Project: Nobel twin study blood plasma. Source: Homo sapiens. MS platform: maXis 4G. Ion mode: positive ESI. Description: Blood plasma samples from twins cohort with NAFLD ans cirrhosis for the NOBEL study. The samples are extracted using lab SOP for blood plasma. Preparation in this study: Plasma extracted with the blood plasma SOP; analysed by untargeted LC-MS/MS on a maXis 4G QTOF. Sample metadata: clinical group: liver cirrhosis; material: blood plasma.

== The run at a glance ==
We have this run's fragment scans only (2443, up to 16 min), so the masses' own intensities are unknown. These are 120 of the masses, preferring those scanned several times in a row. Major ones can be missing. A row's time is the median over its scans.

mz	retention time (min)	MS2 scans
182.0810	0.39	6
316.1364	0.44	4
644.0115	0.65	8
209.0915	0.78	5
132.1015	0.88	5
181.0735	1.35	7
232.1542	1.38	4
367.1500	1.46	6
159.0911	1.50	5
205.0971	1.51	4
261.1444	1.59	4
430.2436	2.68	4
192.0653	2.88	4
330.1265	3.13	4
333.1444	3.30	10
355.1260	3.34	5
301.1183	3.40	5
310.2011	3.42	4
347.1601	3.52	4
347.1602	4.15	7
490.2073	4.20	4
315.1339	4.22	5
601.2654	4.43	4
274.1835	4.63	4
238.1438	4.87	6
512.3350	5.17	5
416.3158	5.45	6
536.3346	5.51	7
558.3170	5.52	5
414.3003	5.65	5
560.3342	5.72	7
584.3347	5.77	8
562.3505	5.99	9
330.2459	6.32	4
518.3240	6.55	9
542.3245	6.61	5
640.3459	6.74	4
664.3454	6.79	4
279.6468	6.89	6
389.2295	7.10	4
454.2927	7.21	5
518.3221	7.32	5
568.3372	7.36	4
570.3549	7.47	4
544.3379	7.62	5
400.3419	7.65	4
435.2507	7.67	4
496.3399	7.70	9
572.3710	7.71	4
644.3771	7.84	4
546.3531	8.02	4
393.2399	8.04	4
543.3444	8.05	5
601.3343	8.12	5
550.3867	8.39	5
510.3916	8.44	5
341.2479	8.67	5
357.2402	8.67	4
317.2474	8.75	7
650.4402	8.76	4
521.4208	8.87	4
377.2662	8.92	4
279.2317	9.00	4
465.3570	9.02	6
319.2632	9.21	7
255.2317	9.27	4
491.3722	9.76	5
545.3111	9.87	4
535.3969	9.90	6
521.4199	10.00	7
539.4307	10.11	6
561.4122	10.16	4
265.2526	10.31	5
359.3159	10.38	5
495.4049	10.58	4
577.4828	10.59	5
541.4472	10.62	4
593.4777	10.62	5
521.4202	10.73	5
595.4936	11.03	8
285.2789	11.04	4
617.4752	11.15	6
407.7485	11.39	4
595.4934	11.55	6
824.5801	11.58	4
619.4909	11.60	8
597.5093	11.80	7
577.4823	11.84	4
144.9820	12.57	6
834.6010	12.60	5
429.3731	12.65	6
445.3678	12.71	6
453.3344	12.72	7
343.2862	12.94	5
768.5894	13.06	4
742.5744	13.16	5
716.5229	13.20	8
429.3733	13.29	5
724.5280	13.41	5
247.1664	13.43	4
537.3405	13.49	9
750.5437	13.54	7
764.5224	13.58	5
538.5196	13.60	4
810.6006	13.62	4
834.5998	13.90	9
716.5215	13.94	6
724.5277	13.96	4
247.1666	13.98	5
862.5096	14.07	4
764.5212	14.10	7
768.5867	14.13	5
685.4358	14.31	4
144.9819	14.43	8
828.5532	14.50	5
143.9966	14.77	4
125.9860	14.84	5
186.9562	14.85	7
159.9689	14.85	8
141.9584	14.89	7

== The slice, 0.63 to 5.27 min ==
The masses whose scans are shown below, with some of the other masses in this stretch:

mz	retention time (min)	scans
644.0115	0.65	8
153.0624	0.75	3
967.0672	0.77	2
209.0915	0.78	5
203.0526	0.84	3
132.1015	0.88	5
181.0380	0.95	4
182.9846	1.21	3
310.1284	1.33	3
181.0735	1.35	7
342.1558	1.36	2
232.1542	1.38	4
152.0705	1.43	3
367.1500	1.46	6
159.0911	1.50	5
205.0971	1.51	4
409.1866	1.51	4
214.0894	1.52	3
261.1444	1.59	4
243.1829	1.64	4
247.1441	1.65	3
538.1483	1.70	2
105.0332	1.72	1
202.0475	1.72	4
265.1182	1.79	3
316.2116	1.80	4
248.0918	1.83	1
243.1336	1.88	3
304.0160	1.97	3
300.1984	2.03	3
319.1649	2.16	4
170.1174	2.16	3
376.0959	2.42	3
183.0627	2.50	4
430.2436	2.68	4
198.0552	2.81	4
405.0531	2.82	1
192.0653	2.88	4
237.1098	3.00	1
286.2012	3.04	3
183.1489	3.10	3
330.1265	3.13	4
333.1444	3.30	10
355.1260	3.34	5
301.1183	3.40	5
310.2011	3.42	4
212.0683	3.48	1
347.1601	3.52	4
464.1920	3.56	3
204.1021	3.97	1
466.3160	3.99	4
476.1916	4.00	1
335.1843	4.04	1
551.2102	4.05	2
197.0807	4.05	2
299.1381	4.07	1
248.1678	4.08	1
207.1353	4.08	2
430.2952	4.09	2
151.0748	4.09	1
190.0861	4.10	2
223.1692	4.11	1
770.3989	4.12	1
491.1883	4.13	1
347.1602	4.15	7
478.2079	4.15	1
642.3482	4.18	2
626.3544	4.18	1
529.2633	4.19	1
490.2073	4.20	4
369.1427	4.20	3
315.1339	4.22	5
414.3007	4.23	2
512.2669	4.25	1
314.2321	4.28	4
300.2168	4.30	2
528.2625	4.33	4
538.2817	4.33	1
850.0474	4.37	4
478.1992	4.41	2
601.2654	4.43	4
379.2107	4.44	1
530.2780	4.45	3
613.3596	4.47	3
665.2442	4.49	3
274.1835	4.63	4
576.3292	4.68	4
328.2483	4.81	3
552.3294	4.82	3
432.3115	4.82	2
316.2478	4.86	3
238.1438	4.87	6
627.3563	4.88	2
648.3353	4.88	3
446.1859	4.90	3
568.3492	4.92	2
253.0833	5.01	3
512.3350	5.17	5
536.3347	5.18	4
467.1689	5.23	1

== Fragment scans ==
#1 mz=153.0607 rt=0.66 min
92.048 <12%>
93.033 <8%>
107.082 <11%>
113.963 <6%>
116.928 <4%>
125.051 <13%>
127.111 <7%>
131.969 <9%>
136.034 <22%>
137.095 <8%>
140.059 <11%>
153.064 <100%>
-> Mass differences fit NH3 to 136.034. No confident formula. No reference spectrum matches.

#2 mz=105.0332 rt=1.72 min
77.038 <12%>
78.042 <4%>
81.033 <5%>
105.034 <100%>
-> Ion formula probably C7H5O+.
Peak formulas, by exact mass: 77.038 C6H5+ loss of CO; 105.034 C7H5O+ precursor

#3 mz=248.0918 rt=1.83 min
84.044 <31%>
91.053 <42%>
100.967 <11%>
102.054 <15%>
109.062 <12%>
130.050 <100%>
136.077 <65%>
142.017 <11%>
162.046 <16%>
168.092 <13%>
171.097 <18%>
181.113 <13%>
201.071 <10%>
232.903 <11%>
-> The ion is C13H14NO4+.
Peak formulas, by exact mass: 84.044 C4H6NO+; 91.053 C7H7+; 102.054 C4H8NO2+; 130.050 C5H8NO3+
Candidates for C13H15NO5 [M+H-H2O]+, with the chance of each: N-Phenylacetylglutamic acid, O=C(O)CCC(NC(=O)Cc1ccccc1)C(=O)O: 0.23; something else: 0.77

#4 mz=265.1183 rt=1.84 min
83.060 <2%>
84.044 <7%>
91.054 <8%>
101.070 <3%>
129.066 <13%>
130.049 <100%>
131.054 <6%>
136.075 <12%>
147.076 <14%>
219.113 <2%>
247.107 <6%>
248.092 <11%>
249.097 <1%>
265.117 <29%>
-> Level 2: Phenylacetylglutamine | C13H16N2O4 | [M+H]+ | N=C(O)CCC(N=C(O)Cc1ccccc1)C(=O)O.
Peak formulas, by exact mass: 83.060 C4H7N2+; 84.044 C4H6NO+; 91.054 C7H7+ benzyl/tropylium; 101.070 C4H9N2O+; 129.066 C5H9N2O2+; 130.049 C5H8NO3+; 136.075 C8H10NO+; 147.076 C5H11N2O3+; 219.113 C12H15N2O2+ loss of CH2O2; 247.107 C13H15N2O3+ loss of H2O; 265.117 C13H17N2O4+ precursor

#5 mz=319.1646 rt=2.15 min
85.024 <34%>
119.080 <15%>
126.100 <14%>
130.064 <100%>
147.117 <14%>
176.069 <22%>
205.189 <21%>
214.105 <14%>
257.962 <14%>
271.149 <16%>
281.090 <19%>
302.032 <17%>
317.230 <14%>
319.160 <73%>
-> Fragments with one fitting formula: 147.117 C11H15+, 130.064 C9H8N+. No confident formula. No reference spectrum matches.

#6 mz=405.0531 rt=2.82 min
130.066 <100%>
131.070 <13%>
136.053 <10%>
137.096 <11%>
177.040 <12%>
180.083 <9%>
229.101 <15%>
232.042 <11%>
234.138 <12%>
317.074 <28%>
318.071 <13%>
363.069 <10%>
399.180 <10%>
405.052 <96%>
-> Fragments with one fitting formula: 137.096 C9H13O+. No confident formula. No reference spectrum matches.

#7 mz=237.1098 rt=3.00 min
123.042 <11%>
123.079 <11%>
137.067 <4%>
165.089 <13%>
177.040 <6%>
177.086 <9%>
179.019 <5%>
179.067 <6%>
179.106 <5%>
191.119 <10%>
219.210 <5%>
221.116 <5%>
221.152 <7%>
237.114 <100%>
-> No confident formula. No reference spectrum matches.

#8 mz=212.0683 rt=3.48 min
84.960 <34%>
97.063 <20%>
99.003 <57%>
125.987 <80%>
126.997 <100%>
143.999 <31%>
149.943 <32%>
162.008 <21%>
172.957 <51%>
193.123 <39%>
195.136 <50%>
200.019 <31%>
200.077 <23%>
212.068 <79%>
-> The ion is C11H11NNaO2+. This ion alone may not settle the call. Some main peaks are unassigned, so the spectrum may be mixed.

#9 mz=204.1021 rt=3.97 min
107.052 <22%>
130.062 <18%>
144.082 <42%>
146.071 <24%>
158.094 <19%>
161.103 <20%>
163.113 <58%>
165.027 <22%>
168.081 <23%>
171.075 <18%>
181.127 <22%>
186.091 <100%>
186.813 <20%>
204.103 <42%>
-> Likely formula C12H13NO2 ([M+H]+, ion C12H14NO2+). Some main peaks are unassigned, so the spectrum may be mixed.

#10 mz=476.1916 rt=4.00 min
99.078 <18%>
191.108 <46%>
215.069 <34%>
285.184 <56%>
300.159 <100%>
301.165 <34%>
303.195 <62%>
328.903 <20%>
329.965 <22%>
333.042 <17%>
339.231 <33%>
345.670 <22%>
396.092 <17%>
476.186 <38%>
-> Ion formula probably C24H30NO9+.

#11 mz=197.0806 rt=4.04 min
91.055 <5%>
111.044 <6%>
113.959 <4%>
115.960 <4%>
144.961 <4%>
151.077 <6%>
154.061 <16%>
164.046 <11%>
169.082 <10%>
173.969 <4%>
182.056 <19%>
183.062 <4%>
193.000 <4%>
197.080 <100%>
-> Likely formula C10H12O4 ([M+H]+, ion C10H13O4+).

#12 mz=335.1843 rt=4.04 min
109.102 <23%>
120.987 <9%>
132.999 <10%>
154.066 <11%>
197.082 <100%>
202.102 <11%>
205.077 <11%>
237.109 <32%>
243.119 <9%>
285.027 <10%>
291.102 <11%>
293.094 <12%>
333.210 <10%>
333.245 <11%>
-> Ion formula probably C19H27O5+. A better scan would help confirm this.

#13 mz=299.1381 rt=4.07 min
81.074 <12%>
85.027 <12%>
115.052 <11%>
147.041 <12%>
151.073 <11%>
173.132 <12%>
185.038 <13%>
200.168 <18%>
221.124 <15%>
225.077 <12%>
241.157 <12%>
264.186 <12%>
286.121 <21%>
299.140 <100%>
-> Ion formula probably C17H19N2O3+. A better scan would help confirm this. Some main peaks are unassigned, so the spectrum may be mixed.

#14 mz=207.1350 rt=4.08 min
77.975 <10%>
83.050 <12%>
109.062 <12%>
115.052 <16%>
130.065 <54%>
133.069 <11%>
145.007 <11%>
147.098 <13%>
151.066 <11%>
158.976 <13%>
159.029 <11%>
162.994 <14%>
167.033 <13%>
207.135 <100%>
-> No confident formula. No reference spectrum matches.

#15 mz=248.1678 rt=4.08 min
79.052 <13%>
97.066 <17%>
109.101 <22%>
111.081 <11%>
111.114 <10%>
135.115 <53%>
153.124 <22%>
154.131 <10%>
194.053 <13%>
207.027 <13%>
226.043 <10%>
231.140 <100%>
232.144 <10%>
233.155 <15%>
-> Ion formula probably C12H26NO2S+.

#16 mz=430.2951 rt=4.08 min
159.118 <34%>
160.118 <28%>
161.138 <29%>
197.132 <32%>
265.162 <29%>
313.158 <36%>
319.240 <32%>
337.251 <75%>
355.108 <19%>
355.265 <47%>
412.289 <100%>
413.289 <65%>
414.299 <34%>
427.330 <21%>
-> No confident formula. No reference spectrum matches.

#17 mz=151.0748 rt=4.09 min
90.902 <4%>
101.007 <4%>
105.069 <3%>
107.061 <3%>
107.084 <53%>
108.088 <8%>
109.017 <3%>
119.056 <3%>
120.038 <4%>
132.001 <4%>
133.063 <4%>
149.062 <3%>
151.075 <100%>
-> The ion is C9H11O2+. A better scan would help confirm this.

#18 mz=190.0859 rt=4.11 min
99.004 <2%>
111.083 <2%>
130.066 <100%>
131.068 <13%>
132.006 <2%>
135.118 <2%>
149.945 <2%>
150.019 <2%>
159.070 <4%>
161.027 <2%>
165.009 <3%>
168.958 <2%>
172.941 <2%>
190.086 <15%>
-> Likely formula C11H11NO2 ([M+H]+, ion C11H12NO2+). A better scan would help confirm this.
Peak formulas, by exact mass: 130.066 C9H8N+ loss of C2H4O2; 190.086 C11H12NO2+ precursor

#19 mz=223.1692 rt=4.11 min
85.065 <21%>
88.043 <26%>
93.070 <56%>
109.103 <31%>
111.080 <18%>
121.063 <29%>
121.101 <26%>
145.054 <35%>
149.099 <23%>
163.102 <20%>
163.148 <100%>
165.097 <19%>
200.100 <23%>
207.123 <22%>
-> The ion is C14H23O2+. Some main peaks are unassigned, so the spectrum may be mixed.

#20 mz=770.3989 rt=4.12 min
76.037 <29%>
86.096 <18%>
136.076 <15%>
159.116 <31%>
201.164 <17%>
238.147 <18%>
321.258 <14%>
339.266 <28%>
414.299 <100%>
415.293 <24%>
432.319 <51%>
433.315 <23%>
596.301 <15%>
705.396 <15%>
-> Ion formula probably C38H60NO15+. A better scan would help confirm this.
Peak formulas, by exact mass: 159.116 C12H15+; 201.164 C15H21+; 321.258 C24H33+; 339.266 C24H35O+; 414.299 C26H40NO3+; 433.315 C23H45O7+; 596.301 C27H48O14+•

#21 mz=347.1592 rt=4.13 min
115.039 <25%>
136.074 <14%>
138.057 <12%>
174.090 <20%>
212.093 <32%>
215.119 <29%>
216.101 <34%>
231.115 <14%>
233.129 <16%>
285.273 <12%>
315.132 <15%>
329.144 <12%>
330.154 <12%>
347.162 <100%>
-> Mass differences fit CH4O to 315.132. Fragments with one fitting formula: 115.039 C5H7O3+. No confident formula. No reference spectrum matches.

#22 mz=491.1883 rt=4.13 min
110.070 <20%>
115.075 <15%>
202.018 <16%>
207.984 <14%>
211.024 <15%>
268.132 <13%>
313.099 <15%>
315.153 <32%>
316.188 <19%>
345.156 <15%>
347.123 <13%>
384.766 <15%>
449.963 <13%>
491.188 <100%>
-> Ion formula probably C23H32NaO10+. A better scan would help confirm this.

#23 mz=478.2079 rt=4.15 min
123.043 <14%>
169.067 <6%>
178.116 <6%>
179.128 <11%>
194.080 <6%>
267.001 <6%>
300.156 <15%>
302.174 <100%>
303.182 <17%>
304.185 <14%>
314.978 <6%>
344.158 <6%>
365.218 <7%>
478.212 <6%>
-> Ion formula probably C24H32NO9+. A better scan would help confirm this.
Peak formulas, by exact mass: 123.043 C7H7O2+; 179.128 C8H19O4+; 194.080 C10H12NO3+; 300.156 C15H24O6+•; 302.174 C18H24NO3+; 303.182 C18H25NO3+•

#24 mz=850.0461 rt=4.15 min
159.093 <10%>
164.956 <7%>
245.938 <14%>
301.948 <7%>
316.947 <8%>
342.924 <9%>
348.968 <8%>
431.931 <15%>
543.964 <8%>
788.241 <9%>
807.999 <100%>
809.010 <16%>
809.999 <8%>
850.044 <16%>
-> Mass differences fit C3H6 to 807.999. No confident formula. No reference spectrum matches.

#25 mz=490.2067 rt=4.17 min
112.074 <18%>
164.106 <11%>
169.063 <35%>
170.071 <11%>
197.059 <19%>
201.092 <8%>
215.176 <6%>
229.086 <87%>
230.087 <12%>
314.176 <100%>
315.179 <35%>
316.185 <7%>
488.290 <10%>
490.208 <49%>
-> Ion formula probably C25H32NO9+. A better scan would help confirm this.
Peak formulas, by exact mass: 112.074 C6H10NO+; 164.106 C10H14NO+; 197.059 C13H9O2+; 229.086 C14H13O3+; 490.208 C25H32NO9+ precursor

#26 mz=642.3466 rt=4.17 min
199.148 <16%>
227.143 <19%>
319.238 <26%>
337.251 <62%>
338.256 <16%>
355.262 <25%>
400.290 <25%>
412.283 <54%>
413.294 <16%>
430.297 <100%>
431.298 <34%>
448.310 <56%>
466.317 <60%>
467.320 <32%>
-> The ion is C32H52NO12+.
Peak formulas, by exact mass: 199.148 C15H19+; 227.143 C16H19O+; 337.251 C24H33O+; 355.262 C24H35O2+; 412.283 C26H38NO3+; 466.317 C26H44NO6+; 467.320 C23H47O9+

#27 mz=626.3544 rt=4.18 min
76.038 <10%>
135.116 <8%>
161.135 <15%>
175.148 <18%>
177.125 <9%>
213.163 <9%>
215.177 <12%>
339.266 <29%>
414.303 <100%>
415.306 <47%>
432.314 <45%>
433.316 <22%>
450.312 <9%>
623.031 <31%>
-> The ion is C32H52NO11+.

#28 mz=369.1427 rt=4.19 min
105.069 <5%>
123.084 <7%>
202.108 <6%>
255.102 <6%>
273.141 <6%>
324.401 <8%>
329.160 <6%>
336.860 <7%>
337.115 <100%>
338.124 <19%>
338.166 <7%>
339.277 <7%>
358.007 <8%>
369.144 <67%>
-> Ion formula probably C19H30BrO2+.
Peak formulas, by exact mass: 105.069 C8H9+; 337.115 C18H26BrO+ loss of CH4O; 338.124 C18H27BrO+•; 369.144 C19H30BrO2+ precursor
Candidates for C19H29BrO2 [M+H]+, with the chance of each: methyl (5E,17E)-18-bromooctadeca-5,17-dien-15-ynoate, COC(=O)CCCC=CCCCCCCCCC#CC=CBr: 0.39; methyl 18-bromooctadeca-5,17-dien-7-ynoate, COC(=O)CCCC=CC#CCCCCCCCCC=CBr: 0.04; something else: 0.57

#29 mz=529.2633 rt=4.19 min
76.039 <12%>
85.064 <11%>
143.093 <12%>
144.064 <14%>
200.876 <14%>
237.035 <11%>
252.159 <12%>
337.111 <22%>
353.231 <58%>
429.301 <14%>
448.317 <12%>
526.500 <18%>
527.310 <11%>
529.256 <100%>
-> Mass differences fit C6H8O6 to 353.231. Fragments with one fitting formula: 76.039 C2H6NO2+. No confident formula. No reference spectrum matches.

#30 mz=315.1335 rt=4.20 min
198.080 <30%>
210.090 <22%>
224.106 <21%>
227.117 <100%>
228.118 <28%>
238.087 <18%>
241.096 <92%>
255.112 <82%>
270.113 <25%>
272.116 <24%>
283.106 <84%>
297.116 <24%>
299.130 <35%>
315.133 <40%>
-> Ion formula probably C17H19N2O4+.

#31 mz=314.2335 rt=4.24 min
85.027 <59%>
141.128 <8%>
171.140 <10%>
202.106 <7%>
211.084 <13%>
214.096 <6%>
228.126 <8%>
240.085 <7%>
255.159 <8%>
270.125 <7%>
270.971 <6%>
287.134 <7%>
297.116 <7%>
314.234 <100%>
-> The ion is C17H32NO4+. A better scan would help confirm this.

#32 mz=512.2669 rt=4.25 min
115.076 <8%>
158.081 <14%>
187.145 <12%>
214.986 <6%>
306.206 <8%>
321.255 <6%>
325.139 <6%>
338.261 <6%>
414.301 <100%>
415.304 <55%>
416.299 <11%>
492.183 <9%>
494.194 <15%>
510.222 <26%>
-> Ion formula probably C26H42NO7S+.

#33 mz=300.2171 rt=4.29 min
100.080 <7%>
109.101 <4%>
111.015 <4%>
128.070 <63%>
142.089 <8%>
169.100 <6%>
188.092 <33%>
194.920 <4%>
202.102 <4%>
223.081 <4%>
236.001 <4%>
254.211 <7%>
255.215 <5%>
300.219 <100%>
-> Mass differences fit CH2O2 to 254.211. Fragments with one fitting formula: 109.101 C8H13+. No confident formula. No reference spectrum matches.

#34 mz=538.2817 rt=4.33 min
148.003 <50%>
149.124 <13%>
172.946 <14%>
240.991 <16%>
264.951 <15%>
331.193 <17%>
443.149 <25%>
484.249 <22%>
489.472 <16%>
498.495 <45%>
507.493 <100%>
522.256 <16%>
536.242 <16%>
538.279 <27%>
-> The ion is C26H45NNaO7S+. A better scan would help confirm this. Some main peaks are unassigned, so the spectrum may be mixed.

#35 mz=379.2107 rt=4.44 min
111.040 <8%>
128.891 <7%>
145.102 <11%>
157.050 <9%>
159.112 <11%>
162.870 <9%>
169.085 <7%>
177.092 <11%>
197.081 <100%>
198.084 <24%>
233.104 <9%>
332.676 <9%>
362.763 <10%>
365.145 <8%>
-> Tentatively CCCCCCCCCC(=CC1=C(C)C(=O)C(OC)=C(OC)C1=O)C(=O)O (C21H30O6, [M+H]+). Likely class: Prenol lipids.
Peak formulas, by exact mass: 157.050 C7H9O4+; 169.085 C9H13O3+; 197.081 C10H13O4+
Candidates for C21H30O6 [M+H]+, with the chance of each: CCCCCCCCCC(=CC1=C(C)C(=O)C(OC)=C(OC)C1=O)C(=O)O: 0.56; something else: 0.44

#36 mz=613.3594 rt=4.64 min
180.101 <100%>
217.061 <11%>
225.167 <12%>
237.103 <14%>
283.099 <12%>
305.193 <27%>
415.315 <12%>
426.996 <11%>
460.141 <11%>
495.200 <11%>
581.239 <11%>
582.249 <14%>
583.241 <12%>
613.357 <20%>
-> Ion formula probably C33H49N4O7+. A better scan would help confirm this.
Peak formulas, by exact mass: 180.101 C10H14NO2+; 217.061 C11H9N2O3+; 283.099 C20H13NO+•; 415.315 C22H43N2O5+; 613.357 C33H49N4O7+ precursor

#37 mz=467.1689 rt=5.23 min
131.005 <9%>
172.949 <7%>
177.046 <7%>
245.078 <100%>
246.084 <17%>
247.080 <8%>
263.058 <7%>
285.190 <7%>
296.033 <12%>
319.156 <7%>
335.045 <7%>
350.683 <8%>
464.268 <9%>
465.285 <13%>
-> Ion formula probably C24H28NaO8+. A better scan would help confirm this.
Peak formulas, by exact mass: 245.078 C12H14NaO4+

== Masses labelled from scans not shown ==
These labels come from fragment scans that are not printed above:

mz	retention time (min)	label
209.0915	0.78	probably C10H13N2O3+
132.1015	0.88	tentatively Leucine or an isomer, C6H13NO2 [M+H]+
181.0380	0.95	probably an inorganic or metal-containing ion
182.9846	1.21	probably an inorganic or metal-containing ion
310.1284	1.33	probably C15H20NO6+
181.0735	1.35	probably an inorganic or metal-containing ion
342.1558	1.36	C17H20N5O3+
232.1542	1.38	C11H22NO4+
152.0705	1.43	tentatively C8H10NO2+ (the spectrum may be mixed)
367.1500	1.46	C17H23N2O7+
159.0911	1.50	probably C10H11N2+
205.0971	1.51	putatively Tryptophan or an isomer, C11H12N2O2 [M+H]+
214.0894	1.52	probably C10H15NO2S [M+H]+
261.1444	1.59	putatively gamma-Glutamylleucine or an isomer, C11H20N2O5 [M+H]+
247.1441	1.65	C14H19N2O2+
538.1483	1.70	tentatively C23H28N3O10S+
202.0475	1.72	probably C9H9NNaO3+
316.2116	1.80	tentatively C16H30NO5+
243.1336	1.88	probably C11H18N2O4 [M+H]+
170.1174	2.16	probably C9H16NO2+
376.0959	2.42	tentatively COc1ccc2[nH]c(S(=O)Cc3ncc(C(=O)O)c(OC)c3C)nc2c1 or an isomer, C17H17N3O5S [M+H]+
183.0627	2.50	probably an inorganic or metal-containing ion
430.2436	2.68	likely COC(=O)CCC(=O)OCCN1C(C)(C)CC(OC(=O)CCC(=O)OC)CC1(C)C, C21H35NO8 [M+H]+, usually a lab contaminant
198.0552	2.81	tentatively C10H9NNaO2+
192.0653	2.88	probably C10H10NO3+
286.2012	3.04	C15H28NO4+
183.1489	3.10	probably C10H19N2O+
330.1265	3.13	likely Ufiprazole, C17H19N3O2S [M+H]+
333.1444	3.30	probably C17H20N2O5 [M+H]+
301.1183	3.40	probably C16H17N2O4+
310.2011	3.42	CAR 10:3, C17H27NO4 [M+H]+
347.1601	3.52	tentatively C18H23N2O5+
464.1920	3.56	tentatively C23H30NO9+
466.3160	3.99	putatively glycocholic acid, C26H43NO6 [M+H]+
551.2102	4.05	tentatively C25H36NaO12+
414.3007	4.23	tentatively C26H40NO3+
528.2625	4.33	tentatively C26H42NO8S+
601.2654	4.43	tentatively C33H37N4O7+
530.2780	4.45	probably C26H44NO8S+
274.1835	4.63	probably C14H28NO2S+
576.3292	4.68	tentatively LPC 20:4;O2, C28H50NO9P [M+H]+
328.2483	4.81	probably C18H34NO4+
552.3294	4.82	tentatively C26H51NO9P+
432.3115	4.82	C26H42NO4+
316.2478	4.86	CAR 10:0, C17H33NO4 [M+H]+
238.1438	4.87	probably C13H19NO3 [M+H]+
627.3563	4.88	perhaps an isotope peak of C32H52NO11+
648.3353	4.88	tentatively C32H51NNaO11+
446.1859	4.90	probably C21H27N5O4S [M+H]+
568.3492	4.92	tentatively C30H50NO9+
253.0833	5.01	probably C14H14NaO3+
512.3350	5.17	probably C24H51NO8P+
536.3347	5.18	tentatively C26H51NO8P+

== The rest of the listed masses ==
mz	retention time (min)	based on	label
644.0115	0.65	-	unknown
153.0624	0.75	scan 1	unknown
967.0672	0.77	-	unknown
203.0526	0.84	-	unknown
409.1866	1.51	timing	probably [2M+H]+ of the molecule that gives 205.0971 (putatively Tryptophan or an isomer)
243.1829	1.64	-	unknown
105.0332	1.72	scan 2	tentatively C7H5O+
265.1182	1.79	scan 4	putatively Phenylacetylglutamine, C13H16N2O4 [M+H]+
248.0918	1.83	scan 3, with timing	probably [M+H-NH3]+ of the molecule that gives 265.1182 (putatively Phenylacetylglutamine)
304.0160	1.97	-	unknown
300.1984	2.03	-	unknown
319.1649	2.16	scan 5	unknown
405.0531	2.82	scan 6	unknown
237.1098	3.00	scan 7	unknown
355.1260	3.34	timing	probably [M+Na]+ of the molecule that gives 333.1444 (C17H20N2O5)
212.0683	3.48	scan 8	probably C11H11NNaO2+ (the spectrum may be mixed)
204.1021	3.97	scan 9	probably C12H13NO2 [M+H]+ (the spectrum may be mixed)
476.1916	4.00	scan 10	tentatively C24H30NO9+
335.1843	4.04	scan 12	tentatively C19H27O5+
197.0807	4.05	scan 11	probably C10H12O4 [M+H]+
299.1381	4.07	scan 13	tentatively C17H19N2O3+ (the spectrum may be mixed)
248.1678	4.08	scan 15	tentatively C12H26NO2S+
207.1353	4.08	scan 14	unknown
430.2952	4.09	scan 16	unknown
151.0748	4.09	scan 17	probably C9H11O2+
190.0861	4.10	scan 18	probably C11H11NO2 [M+H]+
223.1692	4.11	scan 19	probably C14H23O2+ (the spectrum may be mixed)
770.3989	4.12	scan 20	tentatively C38H60NO15+
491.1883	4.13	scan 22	tentatively C23H32NaO10+
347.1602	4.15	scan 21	unknown
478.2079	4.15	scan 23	tentatively C24H32NO9+
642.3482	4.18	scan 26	C32H52NO12+
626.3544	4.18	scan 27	probably C32H52NO11+
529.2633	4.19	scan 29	unknown
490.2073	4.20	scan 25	tentatively C25H32NO9+
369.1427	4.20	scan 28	tentatively C19H30BrO2+
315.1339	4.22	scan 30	tentatively C17H19N2O4+
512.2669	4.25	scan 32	tentatively C26H42NO7S+
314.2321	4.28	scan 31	probably C17H32NO4+
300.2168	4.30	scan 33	unknown
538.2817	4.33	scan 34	probably C26H45NNaO7S+ (the spectrum may be mixed)
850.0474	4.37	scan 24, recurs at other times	unknown (perhaps background, or a peak's tail)
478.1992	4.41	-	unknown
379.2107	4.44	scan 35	tentatively CCCCCCCCCC(=CC1=C(C)C(=O)C(OC)=C(OC)C1=O)C(=O)O, C21H30O6 [M+H]+
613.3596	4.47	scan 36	tentatively C33H49N4O7+
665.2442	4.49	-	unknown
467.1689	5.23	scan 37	tentatively C24H28NaO8+

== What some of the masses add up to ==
- At 1.51 min, 2 masses probably come from one molecule, putatively Tryptophan or an isomer (C11H12N2O2): 205.0971 [M+H]+ and 409.1866 [2M+H]+.
- At 1.79 min, 2 masses probably come from one molecule, putatively Phenylacetylglutamine (C13H16N2O4): 265.1182 [M+H]+ and 248.0918 [M+H-NH3]+.
- At 3.30 min, 2 masses probably come from one molecule, C17H20N2O5: 333.1444 [M+H]+ and 355.1260 [M+Na]+.